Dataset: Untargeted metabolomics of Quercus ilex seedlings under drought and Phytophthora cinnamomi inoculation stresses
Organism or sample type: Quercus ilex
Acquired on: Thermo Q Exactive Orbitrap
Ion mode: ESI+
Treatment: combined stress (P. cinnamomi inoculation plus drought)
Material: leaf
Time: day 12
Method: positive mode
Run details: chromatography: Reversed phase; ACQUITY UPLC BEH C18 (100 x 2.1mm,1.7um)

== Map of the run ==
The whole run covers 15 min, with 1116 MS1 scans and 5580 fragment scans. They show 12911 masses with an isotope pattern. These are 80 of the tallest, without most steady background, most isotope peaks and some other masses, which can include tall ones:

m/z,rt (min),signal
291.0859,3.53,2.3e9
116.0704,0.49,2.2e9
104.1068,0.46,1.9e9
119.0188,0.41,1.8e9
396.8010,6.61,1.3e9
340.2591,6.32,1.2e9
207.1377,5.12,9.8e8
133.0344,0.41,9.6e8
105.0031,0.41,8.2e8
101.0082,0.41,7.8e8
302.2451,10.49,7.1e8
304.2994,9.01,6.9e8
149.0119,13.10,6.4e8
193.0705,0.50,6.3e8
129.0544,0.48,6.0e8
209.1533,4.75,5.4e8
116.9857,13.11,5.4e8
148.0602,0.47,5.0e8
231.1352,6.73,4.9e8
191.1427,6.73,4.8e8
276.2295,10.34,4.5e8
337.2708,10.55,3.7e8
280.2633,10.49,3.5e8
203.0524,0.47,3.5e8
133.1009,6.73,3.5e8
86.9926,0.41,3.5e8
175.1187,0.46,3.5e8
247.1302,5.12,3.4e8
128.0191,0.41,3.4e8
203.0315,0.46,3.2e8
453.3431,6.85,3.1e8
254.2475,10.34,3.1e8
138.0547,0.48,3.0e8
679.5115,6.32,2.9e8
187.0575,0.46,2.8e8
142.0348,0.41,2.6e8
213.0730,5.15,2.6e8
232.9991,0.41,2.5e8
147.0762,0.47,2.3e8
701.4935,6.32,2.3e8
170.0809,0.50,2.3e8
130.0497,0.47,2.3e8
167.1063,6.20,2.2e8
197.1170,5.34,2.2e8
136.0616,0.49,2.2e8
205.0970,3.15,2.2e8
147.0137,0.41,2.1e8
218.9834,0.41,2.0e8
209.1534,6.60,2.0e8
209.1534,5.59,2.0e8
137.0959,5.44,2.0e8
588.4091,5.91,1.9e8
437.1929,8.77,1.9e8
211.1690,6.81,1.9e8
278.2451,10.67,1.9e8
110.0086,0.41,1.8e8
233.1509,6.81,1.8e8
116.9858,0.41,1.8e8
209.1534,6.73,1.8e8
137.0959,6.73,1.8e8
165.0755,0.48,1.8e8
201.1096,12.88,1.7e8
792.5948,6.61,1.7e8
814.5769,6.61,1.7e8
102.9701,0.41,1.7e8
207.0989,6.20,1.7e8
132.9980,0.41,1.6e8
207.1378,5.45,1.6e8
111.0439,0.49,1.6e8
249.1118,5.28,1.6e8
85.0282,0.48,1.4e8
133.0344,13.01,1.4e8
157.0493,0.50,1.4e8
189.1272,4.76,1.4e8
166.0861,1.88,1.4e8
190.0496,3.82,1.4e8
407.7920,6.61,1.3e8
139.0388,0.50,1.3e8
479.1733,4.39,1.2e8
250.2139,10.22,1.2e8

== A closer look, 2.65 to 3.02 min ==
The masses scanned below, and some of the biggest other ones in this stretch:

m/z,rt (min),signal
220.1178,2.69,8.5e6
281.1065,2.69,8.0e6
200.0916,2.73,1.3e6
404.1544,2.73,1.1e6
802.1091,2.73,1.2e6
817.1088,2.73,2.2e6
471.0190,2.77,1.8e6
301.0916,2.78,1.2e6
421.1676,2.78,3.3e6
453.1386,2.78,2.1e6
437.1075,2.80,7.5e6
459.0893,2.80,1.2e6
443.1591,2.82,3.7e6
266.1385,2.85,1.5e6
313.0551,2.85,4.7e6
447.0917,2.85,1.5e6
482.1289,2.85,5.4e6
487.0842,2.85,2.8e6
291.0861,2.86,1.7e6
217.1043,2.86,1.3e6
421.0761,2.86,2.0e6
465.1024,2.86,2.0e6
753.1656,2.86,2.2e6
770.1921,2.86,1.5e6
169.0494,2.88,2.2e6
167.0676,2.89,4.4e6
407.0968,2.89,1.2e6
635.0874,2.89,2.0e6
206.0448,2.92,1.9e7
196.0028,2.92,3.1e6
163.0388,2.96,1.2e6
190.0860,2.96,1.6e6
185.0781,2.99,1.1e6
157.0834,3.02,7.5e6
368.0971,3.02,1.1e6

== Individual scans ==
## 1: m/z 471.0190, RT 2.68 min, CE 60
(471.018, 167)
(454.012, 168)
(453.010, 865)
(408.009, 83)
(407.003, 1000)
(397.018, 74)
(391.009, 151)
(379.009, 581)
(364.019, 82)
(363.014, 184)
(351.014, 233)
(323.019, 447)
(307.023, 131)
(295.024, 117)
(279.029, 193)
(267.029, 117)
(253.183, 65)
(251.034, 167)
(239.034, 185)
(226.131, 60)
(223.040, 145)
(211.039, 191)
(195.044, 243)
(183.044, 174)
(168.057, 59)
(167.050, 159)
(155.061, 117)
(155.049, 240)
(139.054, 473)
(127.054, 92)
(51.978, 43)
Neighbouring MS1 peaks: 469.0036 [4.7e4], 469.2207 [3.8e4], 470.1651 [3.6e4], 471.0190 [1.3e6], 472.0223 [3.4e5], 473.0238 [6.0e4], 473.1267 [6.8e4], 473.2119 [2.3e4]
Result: C21H11O13+; most likely C21H10O13 as [M+H]+. No structure assigned.
Structure candidates for C21H10O13 [M+H]+, most likely first:
Flavogallonic acid, O=C(O)c1cc(O)c(O)c(O)c1-c1c(O)c(O)c2oc(=O)c3cc(O)c(O)c4oc(=O)c1c2c43, p=0.37
O=C(O)c1c2c(cc3oc(=O)c4c(O)c(O)c(O)c(O)c4c13)oc(=O)c1cc(O)c(O)c(O)c12 (in silico), p=0.03
other, p=0.60
Fragment ions:
471.018 C21H11O13+ (precursor)
211.039 C13H7O3+
195.044 C13H7O2+

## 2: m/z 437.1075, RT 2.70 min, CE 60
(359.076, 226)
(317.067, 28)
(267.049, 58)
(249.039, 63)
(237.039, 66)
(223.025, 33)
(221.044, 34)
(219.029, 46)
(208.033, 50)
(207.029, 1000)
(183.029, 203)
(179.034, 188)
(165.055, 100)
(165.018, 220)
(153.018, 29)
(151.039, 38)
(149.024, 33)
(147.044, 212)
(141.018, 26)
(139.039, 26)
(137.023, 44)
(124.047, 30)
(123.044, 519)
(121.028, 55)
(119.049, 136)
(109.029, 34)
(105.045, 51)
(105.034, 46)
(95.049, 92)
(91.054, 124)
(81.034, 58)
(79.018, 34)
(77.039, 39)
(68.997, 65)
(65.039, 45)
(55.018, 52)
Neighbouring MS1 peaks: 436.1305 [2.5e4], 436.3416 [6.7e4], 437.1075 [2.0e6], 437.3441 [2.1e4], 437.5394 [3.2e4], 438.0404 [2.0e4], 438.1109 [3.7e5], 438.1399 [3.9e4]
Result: C20H21O11+; most likely C20H20O11 as [M+H]+. No structure assigned.
Fragment ions:
359.076 C18H15O8+ (loss of C2H6O3)
267.049 C12H11O7+ (loss of C8H10O4)
249.039 C12H9O6+ (loss of C8H12O5)
237.039 C11H9O6+
219.029 C11H7O5+
207.029 C10H7O5+
183.029 C8H7O5+
179.034 C9H7O4+
165.055 C9H9O3+
165.018 C8H5O4+
147.044 C9H7O2+
137.023 C7H5O3+
123.044 C7H7O2+
121.028 C7H5O2+
119.049 C8H7O+
105.034 C7H5O+
95.049 C6H7O+
91.054 C7H7+
81.034 C5H5O+
68.997 C3HO2+
65.039 C5H5+
55.018 C3H3O+

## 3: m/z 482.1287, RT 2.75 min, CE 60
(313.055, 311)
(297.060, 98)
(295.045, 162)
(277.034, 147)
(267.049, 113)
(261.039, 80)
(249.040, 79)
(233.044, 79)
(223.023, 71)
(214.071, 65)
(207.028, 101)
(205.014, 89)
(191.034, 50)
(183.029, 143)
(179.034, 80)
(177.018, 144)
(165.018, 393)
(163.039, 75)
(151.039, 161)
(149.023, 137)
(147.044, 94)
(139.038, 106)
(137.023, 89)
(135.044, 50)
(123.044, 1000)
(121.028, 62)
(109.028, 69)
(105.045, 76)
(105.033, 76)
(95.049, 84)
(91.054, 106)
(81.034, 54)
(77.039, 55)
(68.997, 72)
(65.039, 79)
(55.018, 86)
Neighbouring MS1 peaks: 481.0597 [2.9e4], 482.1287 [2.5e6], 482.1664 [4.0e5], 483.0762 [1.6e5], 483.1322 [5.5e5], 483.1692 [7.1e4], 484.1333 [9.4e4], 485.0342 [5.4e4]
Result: C21H24NO12+; most likely C21H20O12 as [M+NH4]+. No structure assigned.
Fragment ions:
313.055 C13H13O9+ (loss of C8H11NO3)
297.060 C13H13O8+ (loss of C8H11NO4)
295.045 C13H11O8+ (loss of C8H13NO4)
277.034 C13H9O7+
267.049 C12H11O7+
261.039 C13H9O6+
249.040 C12H9O6+
233.044 C12H9O5+
223.023 C10H7O6+
214.071 C9H12NO5+
207.028 C10H7O5+
191.034 C10H7O4+
183.029 C8H7O5+
179.034 C9H7O4+
177.018 C9H5O4+
165.018 C8H5O4+
163.039 C9H7O3+
151.039 C8H7O3+
149.023 C8H5O3+
147.044 C9H7O2+
139.038 C7H7O3+
137.023 C7H5O3+
135.044 C8H7O2+
123.044 C7H7O2+
121.028 C7H5O2+
109.028 C6H5O2+
105.033 C7H5O+
95.049 C6H7O+
91.054 C7H7+
81.034 C5H5O+
77.039 C6H5+
68.997 C3HO2+
65.039 C5H5+
55.018 C3H3O+

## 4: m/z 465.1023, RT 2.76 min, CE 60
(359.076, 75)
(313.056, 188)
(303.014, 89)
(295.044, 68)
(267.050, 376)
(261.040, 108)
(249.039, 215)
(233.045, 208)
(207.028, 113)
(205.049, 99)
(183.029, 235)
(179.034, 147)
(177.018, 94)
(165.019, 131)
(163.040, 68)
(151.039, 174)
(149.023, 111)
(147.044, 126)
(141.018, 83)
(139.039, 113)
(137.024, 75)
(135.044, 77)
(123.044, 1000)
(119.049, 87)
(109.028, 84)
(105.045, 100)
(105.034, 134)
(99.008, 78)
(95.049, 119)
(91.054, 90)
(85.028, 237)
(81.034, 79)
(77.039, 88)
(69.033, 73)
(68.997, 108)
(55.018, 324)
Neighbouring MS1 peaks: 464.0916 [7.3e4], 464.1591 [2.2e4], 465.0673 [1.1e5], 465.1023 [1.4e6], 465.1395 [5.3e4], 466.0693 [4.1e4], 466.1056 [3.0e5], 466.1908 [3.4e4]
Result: Comes out with scan 3, and the two masses fit one molecule, C21H20O12, as [M+NH4]+ there and [M+H]+ here. The ion is then C21H21O12+.
Fragment ions:
359.076 C18H15O8+ (loss of C3H6O4)
313.056 C13H13O9+ (loss of C8H8O3)
295.044 C13H11O8+ (loss of C8H10O4)
267.050 C12H11O7+ (loss of C9H10O5)
249.039 C12H9O6+
233.045 C12H9O5+
207.028 C10H7O5+
205.049 C11H9O4+
183.029 C8H7O5+
179.034 C9H7O4+
177.018 C9H5O4+
165.019 C8H5O4+
151.039 C8H7O3+
149.023 C8H5O3+
147.044 C9H7O2+
141.018 C6H5O4+
139.039 C7H7O3+
137.024 C7H5O3+
135.044 C8H7O2+
123.044 C7H7O2+
119.049 C8H7O+
109.028 C6H5O2+
105.034 C7H5O+
99.008 C4H3O3+
95.049 C6H7O+
91.054 C7H7+
85.028 C4H5O2+
81.034 C5H5O+
77.039 C6H5+
69.033 C4H5O+
68.997 C3HO2+
55.018 C3H3O+

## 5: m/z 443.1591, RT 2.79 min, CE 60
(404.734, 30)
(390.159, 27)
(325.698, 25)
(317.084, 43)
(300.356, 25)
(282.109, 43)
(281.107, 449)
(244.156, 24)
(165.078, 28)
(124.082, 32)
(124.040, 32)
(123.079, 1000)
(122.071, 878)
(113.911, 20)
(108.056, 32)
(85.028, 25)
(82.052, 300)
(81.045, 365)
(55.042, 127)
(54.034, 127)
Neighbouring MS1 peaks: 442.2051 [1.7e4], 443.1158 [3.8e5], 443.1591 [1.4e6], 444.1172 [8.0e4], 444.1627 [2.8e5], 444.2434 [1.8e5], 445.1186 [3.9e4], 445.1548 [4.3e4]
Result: Ion formula probably C18H27N4O7S+.
Structure candidates for C18H26N4O7S [M+H]+, most likely first:
Cc1ncc(Cn2c(C)c(CCOC3OC(CO)C(O)C(O)C3O)sc2=O)c(N)n1 (in silico), p=0.17
other, p=0.83
Fragment ions:
281.107 C12H17N4O2S+ (loss of C6H10O5)
123.079 C6H9N3+•
122.071 C6H8N3+
81.045 C4H5N2+
54.034 C3H4N+

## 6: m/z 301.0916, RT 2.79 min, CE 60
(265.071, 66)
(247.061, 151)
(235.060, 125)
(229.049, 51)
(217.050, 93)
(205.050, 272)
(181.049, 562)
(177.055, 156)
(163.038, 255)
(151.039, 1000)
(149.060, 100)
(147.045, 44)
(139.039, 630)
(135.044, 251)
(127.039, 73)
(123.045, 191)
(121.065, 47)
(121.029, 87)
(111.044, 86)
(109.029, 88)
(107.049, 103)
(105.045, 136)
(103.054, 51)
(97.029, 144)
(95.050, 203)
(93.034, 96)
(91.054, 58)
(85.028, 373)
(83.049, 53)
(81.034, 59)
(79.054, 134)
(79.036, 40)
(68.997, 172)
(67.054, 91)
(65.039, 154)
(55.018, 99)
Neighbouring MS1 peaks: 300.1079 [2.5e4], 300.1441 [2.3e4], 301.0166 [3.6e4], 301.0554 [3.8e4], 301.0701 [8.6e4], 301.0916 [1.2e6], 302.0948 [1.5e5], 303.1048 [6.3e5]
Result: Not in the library, but it fragments like 2-(hydroxymethyl)-6-(3-hydroxy-5-methylphenoxy)oxane-3,4,5-triol (Cc1cc(O)cc(OC2OC(CO)C(O)C(O)C2O)c1) offset by +13.9793 = +O -H2. Formula C13H16O8, [M+H]+. The link is tentative.
Fragment ions:
247.061 C13H11O5+ (loss of 3 H2O)
235.060 C12H11O5+
229.049 C13H9O4+
217.050 C12H9O4+
205.050 C11H9O4+
181.049 C9H9O4+ (loss of C4H8O4)
177.055 C10H9O3+ (loss of C3H8O5)
163.038 C9H7O3+ (loss of C4H10O5)
151.039 C8H7O3+ (loss of C5H10O5)
149.060 C9H9O2+ (loss of C4H8O6)
147.045 C9H7O2+ (loss of C4H10O6)
139.039 C7H7O3+ (loss of C6H10O5)
135.044 C8H7O2+ (loss of C5H10O6)
127.039 C6H7O3+ (loss of C7H10O5)
123.045 C7H7O2+ (loss of C6H10O6)
121.065 C8H9O+ (loss of C5H8O7)
121.029 C7H5O2+ (loss of C6H12O6)
109.029 C6H5O2+ (loss of C7H12O6)
107.049 C7H7O+ (loss of C6H10O7)
97.029 C5H5O2+
95.050 C6H7O+
93.034 C6H5O+
91.054 C7H7+
85.028 C4H5O2+
81.034 C5H5O+
79.054 C6H7+

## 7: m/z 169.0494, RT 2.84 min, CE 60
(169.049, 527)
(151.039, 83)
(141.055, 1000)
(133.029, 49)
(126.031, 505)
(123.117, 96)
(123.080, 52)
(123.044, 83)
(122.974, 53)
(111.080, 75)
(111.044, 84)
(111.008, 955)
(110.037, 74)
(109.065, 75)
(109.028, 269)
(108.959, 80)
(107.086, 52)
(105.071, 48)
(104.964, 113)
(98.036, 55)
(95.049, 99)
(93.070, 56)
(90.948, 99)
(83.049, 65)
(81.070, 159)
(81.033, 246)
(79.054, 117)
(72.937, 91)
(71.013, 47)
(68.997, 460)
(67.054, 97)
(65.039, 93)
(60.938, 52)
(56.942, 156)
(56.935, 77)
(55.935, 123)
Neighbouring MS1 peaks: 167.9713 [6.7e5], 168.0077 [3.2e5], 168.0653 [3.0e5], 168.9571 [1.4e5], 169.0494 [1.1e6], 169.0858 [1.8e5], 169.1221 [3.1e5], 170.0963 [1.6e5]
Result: C8H9O4+; most likely C8H8O4 as [M+H]+. No structure assigned.
Fragment ions:
169.049 C8H9O4+ (precursor)
151.039 C8H7O3+ (loss of H2O)
141.055 C7H9O3+ (loss of CO)
133.029 C8H5O2+ (loss of 2 H2O)
126.031 C6H6O3+•
123.044 C7H7O2+ (loss of CH2O2)
111.044 C6H7O2+ (loss of C2H2O2)
111.008 C5H3O3+ (loss of C3H6O)
109.028 C6H5O2+ (loss of C2H4O2)
95.049 C6H7O+ (loss of C2H2O3)
83.049 C5H7O+ (loss of C3H2O3)
81.070 C6H9+ (loss of C2O4)
81.033 C5H5O+ (loss of C3H4O3)
79.054 C6H7+ (loss of C2H2O4)
71.013 C3H3O2+ (loss of C5H6O2)
68.997 C3HO2+ (loss of C5H8O2)
67.054 C5H7+ (loss of C3H2O4)
65.039 C5H5+ (loss of C3H4O4)

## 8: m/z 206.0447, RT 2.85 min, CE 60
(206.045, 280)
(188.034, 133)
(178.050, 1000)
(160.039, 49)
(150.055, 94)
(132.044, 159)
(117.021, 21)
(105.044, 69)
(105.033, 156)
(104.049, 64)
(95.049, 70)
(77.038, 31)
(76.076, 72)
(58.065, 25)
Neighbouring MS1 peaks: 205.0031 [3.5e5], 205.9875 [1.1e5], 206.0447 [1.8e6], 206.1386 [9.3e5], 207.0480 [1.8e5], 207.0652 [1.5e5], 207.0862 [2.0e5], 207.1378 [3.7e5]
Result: [M+H]+ of C10H7NO4; a weak lead is xanthurenic acid, O=C(O)c1cc(O)c2cccc(O)c2n1 or something close to it.
Structure candidates for C10H7NO4 [M+H]+, most likely first:
xanthurenic acid, O=C(O)c1cc(O)c2cccc(O)c2n1, p=0.29
5-hydroxy-1-oxo-2H-isoquinoline-3-carboxylic acid, O=C(O)c1cc2c(O)cccc2c(=O)[nH]1, p=0.05
3-hydroxykynurenic acid, O=C(O)c1[nH]c2ccccc2c(=O)c1O, p=0.05
other, p=0.61
Fragment ions:
206.045 C10H8NO4+ (precursor)
188.034 C10H6NO3+ (loss of H2O)
178.050 C9H8NO3+ (loss of CO)
160.039 C9H6NO2+ (loss of CH2O2)
150.055 C8H8NO2+ (loss of C2O2)
132.044 C8H6NO+ (loss of C2H2O3)
105.033 C7H5O+ (loss of C3H3NO3)
104.049 C7H6N+ (loss of C3H2O4)

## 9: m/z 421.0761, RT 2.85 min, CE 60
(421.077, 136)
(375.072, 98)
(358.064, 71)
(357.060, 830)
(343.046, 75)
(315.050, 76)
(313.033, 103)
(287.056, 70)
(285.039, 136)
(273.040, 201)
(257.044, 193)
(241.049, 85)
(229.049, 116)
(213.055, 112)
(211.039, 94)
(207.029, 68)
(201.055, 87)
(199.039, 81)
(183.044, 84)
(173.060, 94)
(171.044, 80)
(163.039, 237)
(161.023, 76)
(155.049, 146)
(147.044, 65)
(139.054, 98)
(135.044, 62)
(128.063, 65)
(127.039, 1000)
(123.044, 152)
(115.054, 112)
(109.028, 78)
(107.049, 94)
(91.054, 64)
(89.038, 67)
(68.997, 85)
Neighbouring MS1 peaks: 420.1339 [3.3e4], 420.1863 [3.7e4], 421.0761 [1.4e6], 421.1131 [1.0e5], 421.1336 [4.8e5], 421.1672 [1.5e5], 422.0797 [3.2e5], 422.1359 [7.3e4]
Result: Composition C19H17O11+; not identified further.
Fragment ions:
421.077 C19H17O11+ (precursor)
375.072 C18H15O9+ (loss of CH2O2)
357.060 C18H13O8+ (loss of CH2O2 + H2O)
315.050 C16H11O7+ (loss of C3H6O4)
313.033 C16H9O7+ (loss of C3H8O4)
285.039 C15H9O6+ (loss of C4H8O5)
273.040 C14H9O6+ (loss of C5H8O5)
257.044 C14H9O5+ (loss of C5H8O6)
241.049 C14H9O4+ (loss of C5H8O7)
229.049 C13H9O4+ (loss of C6H8O7)
213.055 C13H9O3+
211.039 C13H7O3+
207.029 C10H7O5+
201.055 C12H9O3+
199.039 C12H7O3+
183.044 C12H7O2+
173.060 C11H9O2+
171.044 C11H7O2+
163.039 C9H7O3+
161.023 C9H5O3+
155.049 C11H7O+
147.044 C9H7O2+
139.054 C11H7+
135.044 C8H7O2+
127.039 C6H7O3+
123.044 C7H7O2+
115.054 C9H7+
109.028 C6H5O2+
107.049 C7H7O+
91.054 C7H7+
89.038 C7H5+
68.997 C3HO2+

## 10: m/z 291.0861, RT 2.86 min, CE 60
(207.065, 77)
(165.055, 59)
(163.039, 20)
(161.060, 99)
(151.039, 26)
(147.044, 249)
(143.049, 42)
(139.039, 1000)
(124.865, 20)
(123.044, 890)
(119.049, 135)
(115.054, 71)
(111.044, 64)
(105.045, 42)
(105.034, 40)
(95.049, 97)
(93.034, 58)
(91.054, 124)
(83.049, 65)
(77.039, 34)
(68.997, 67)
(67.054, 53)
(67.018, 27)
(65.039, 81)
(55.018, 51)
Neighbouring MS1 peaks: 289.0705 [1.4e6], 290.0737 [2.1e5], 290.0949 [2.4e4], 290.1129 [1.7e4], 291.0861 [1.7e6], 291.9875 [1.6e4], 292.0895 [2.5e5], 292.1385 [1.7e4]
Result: Level 2: epicatechin | C15H14O6 | [M+H]+ | Oc1cc(O)c2c(c1)OC(c1ccc(O)c(O)c1)C(O)C2 Could also be 3`,4,4`,5,7-Pentahydroxyflavan (Oc1cc(O)c2c(c1)OC(c1ccc(O)c(O)c1)CC2O).
Fragment ions:
165.055 C9H9O3+ (loss of C6H6O3)
163.039 C9H7O3+ (loss of C6H8O3)
161.060 C10H9O2+ (loss of C5H6O4)
147.044 C9H7O2+ (loss of C6H8O4)
143.049 C10H7O+ (loss of C5H8O5)
139.039 C7H7O3+ (loss of C8H8O3)
123.044 C7H7O2+ (loss of C8H8O4)
119.049 C8H7O+ (loss of C7H8O5)
115.054 C9H7+ (loss of C6H8O6)
111.044 C6H7O2+ (loss of C9H8O4)
105.034 C7H5O+ (loss of C8H10O5)
95.049 C6H7O+ (loss of C9H8O5)
93.034 C6H5O+ (loss of C9H10O5)
91.054 C7H7+
83.049 C5H7O+
77.039 C6H5+
68.997 C3HO2+
67.054 C5H7+
67.018 C4H3O+
65.039 C5H5+
55.018 C3H3O+

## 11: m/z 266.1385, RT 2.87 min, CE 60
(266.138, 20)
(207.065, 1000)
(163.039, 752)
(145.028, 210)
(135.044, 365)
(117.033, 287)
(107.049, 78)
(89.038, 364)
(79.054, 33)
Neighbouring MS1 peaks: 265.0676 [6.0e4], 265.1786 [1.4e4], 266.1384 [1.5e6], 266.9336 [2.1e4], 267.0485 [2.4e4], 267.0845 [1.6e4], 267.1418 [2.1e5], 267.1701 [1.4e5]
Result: [M]+, C14H20NO4, Oc1cc(C=CC(=O)OCC[N+](C)(C)C)ccc1O, Caffeoylcholine [level 2].
Fragment ions:
266.138 C14H20NO4+ (precursor)
207.065 C11H11O4+ (*CCOC(=O)C=Cc1ccc(O)c(O)c1)
163.039 C9H7O3+ caffeoyl acylium
145.028 C9H5O2+
135.044 C8H7O2+ (*C=Cc1ccc(O)c(O)c1)
117.033 C8H5O+ (loss of C6H15NO3)
107.049 C7H7O+ (loss of C7H13NO3)

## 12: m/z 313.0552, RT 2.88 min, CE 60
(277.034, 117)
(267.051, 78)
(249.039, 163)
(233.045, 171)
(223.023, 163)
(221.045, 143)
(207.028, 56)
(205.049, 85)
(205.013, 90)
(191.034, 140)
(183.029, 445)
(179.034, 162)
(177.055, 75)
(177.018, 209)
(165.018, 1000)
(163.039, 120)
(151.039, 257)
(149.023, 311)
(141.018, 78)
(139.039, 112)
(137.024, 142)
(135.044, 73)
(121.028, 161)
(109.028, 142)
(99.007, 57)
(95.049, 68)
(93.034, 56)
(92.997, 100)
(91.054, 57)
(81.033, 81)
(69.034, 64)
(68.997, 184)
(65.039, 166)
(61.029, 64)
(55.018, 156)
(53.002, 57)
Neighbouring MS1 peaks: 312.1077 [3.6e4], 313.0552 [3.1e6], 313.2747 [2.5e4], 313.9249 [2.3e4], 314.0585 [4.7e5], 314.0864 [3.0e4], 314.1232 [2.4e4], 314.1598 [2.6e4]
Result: Appears at about the same time as scan 3, which has this ion among its fragments, so it may be a piece broken off in the ion source. Without that clue: Composition C13H13O9+; not identified further.
Fragment ions:
277.034 C13H9O7+ (loss of 2 H2O)
249.039 C12H9O6+ (loss of CH2O2 + H2O)
233.045 C12H9O5+ (loss of CH4O4)
223.023 C10H7O6+ (loss of C3H6O3)
207.028 C10H7O5+ (loss of C3H6O4)
205.049 C11H9O4+ (loss of C2H4O5)
191.034 C10H7O4+ (loss of C3H6O5)
183.029 C8H7O5+ (loss of C5H6O4)
179.034 C9H7O4+ (loss of C4H6O5)
177.055 C10H9O3+ (loss of C3H4O6)
177.018 C9H5O4+ (loss of C4H8O5)
165.018 C8H5O4+ (loss of C5H8O5)
163.039 C9H7O3+ (loss of C4H6O6)
151.039 C8H7O3+ (loss of C5H6O6)
149.023 C8H5O3+ (loss of C5H8O6)
141.018 C6H5O4+ (loss of C7H8O5)
139.039 C7H7O3+ (loss of C6H6O6)
137.024 C7H5O3+ (loss of C6H8O6)
135.044 C8H7O2+ (loss of C5H6O7)
121.028 C7H5O2+ (loss of C6H8O7)
109.028 C6H5O2+
99.007 C4H3O3+
95.049 C6H7O+
93.034 C6H5O+
91.054 C7H7+
81.033 C5H5O+
69.034 C4H5O+
68.997 C3HO2+
65.039 C5H5+
61.029 C2H5O2+
55.018 C3H3O+
53.002 C3HO+

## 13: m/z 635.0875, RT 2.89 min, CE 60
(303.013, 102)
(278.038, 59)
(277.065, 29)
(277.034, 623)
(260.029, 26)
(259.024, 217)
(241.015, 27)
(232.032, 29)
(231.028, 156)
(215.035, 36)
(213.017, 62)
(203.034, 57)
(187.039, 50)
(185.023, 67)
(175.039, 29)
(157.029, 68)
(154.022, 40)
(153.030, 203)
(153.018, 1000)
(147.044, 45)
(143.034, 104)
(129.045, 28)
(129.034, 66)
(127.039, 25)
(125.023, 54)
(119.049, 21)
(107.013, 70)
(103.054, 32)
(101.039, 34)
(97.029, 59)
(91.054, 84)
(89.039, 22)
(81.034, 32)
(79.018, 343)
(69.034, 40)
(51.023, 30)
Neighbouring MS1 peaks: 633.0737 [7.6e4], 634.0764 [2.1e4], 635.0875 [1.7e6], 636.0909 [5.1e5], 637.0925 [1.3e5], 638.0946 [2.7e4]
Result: [M+H]+ of C27H22O18; probably Corilagin, O=C(OC1OC2COC(=O)c3cc(O)c(O)c(O)c3-c3c(cc(O)c(O)c3O)C(=O)OC(C2O)C1O)c1cc(O)c(O)c(O)c1 or a near isomer.
Fragment ions:
277.034 C13H9O7+
259.024 C13H7O6+
231.028 C12H7O5+
203.034 C11H7O4+
187.039 C11H7O3+
153.018 C7H5O4+
147.044 C9H7O2+
143.034 C6H7O4+
129.034 C9H5O+
125.023 C6H5O3+
97.029 C5H5O2+
91.054 C7H7+
79.018 C5H3O+
69.034 C4H5O+

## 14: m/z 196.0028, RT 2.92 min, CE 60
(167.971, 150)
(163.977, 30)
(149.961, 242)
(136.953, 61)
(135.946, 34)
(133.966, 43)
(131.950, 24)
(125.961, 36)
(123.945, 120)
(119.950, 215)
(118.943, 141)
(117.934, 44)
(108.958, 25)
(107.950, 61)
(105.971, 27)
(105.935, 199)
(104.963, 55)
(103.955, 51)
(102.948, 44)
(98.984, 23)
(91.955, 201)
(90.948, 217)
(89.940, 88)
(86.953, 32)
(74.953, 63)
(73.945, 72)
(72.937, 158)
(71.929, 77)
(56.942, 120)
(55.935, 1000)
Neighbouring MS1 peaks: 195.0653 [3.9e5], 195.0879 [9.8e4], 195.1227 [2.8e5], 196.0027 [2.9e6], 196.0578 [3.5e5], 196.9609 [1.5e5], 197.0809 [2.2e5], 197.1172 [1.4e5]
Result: Likely inorganic or metal-containing ion.

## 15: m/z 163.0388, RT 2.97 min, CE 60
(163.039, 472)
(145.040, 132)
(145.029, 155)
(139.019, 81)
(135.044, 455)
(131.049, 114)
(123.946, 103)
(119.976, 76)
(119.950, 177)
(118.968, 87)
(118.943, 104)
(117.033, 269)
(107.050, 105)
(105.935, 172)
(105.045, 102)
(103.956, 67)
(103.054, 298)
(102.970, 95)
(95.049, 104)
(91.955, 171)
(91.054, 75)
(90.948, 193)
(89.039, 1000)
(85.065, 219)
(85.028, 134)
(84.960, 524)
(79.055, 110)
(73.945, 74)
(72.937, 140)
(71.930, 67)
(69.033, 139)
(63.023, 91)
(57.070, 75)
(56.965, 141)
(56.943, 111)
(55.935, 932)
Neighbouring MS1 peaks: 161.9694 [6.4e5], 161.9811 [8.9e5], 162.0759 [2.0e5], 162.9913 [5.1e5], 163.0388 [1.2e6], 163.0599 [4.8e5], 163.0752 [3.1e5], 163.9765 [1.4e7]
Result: [M+H-H2O]+ of C9H8O4; best candidate, uncertain: Caffeic acid, O=C(O)C=Cc1ccc(O)c(O)c1. The spectrum may be mixed.

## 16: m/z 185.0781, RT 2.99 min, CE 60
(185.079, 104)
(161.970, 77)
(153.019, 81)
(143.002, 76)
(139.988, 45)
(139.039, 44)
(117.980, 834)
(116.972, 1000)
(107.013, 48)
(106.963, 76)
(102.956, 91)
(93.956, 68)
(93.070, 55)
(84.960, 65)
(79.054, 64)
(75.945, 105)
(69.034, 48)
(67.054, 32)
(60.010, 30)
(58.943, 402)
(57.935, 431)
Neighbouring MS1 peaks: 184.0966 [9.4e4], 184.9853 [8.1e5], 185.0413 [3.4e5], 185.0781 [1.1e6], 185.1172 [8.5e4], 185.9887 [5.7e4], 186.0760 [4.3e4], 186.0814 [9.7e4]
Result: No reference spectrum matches. No confident formula. The spectrum may be mixed.

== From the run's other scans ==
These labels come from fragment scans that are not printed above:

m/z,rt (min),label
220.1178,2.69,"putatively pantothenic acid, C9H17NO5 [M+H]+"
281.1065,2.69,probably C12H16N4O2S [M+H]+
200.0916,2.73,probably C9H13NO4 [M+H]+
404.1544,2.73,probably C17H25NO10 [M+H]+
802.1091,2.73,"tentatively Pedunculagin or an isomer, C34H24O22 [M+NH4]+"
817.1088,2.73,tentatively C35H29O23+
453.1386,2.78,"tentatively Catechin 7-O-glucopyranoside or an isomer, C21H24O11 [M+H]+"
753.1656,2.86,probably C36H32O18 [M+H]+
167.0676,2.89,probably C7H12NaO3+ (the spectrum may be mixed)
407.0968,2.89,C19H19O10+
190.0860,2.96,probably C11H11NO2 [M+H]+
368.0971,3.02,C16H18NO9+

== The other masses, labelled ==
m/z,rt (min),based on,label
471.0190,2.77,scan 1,probably C21H10O13 [M+H]+
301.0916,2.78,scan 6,probably C13H16O8 [M+H]+
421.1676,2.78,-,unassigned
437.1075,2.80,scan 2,probably C20H20O11 [M+H]+
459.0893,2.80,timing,probably [M+Na]+ of the molecule that gives 437.1075 (C20H20O11)
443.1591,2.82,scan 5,tentatively C18H27N4O7S+
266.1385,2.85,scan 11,"putatively Caffeoylcholine, C14H20NO4 [M]+"
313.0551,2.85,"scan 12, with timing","C13H13O9+, probably an in-source fragment of the molecule that gives 482.1289 (C21H20O12)"
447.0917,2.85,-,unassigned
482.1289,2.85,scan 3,probably C21H20O12 [M+NH4]+
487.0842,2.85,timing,probably [M+Na]+ of the molecule that gives 482.1289 (C21H20O12)
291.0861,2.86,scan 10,"putatively epicatechin or an isomer, C15H14O6 [M+H]+"
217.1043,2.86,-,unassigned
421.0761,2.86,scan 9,C19H17O11+
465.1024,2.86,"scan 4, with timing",probably [M+H]+ of the molecule that gives 482.1289 (C21H20O12)
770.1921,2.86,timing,probably [M+NH4]+ of the molecule that gives 753.1656 (C36H32O18)
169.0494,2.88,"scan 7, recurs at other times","probably C8H8O4 [M+H]+ (perhaps background, or a peak's tail)"
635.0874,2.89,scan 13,"likely Corilagin or an isomer, C27H22O18 [M+H]+"
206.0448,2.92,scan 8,"tentatively xanthurenic acid or an isomer, C10H7NO4 [M+H]+"
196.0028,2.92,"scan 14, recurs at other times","probably an inorganic or metal-containing ion (perhaps background, or a peak's tail)"
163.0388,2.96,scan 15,"tentatively Caffeic acid, C9H8O4 [M+H-H2O]+ (the spectrum may be mixed)"
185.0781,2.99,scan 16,unassigned
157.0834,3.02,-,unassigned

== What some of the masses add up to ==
- At 2.80 min, 2 masses probably come from one molecule, C20H20O11: 437.1075 [M+H]+ and 459.0893 [M+Na]+.
- At 2.85 min, 4 masses probably come from one molecule, C21H20O12: 482.1289 [M+NH4]+, 465.1024 [M+H]+, 487.0842 [M+Na]+ and 313.0551 fragment.
- At 2.86 min, 2 masses probably come from one molecule, C36H32O18: 753.1656 [M+H]+ and 770.1921 [M+NH4]+.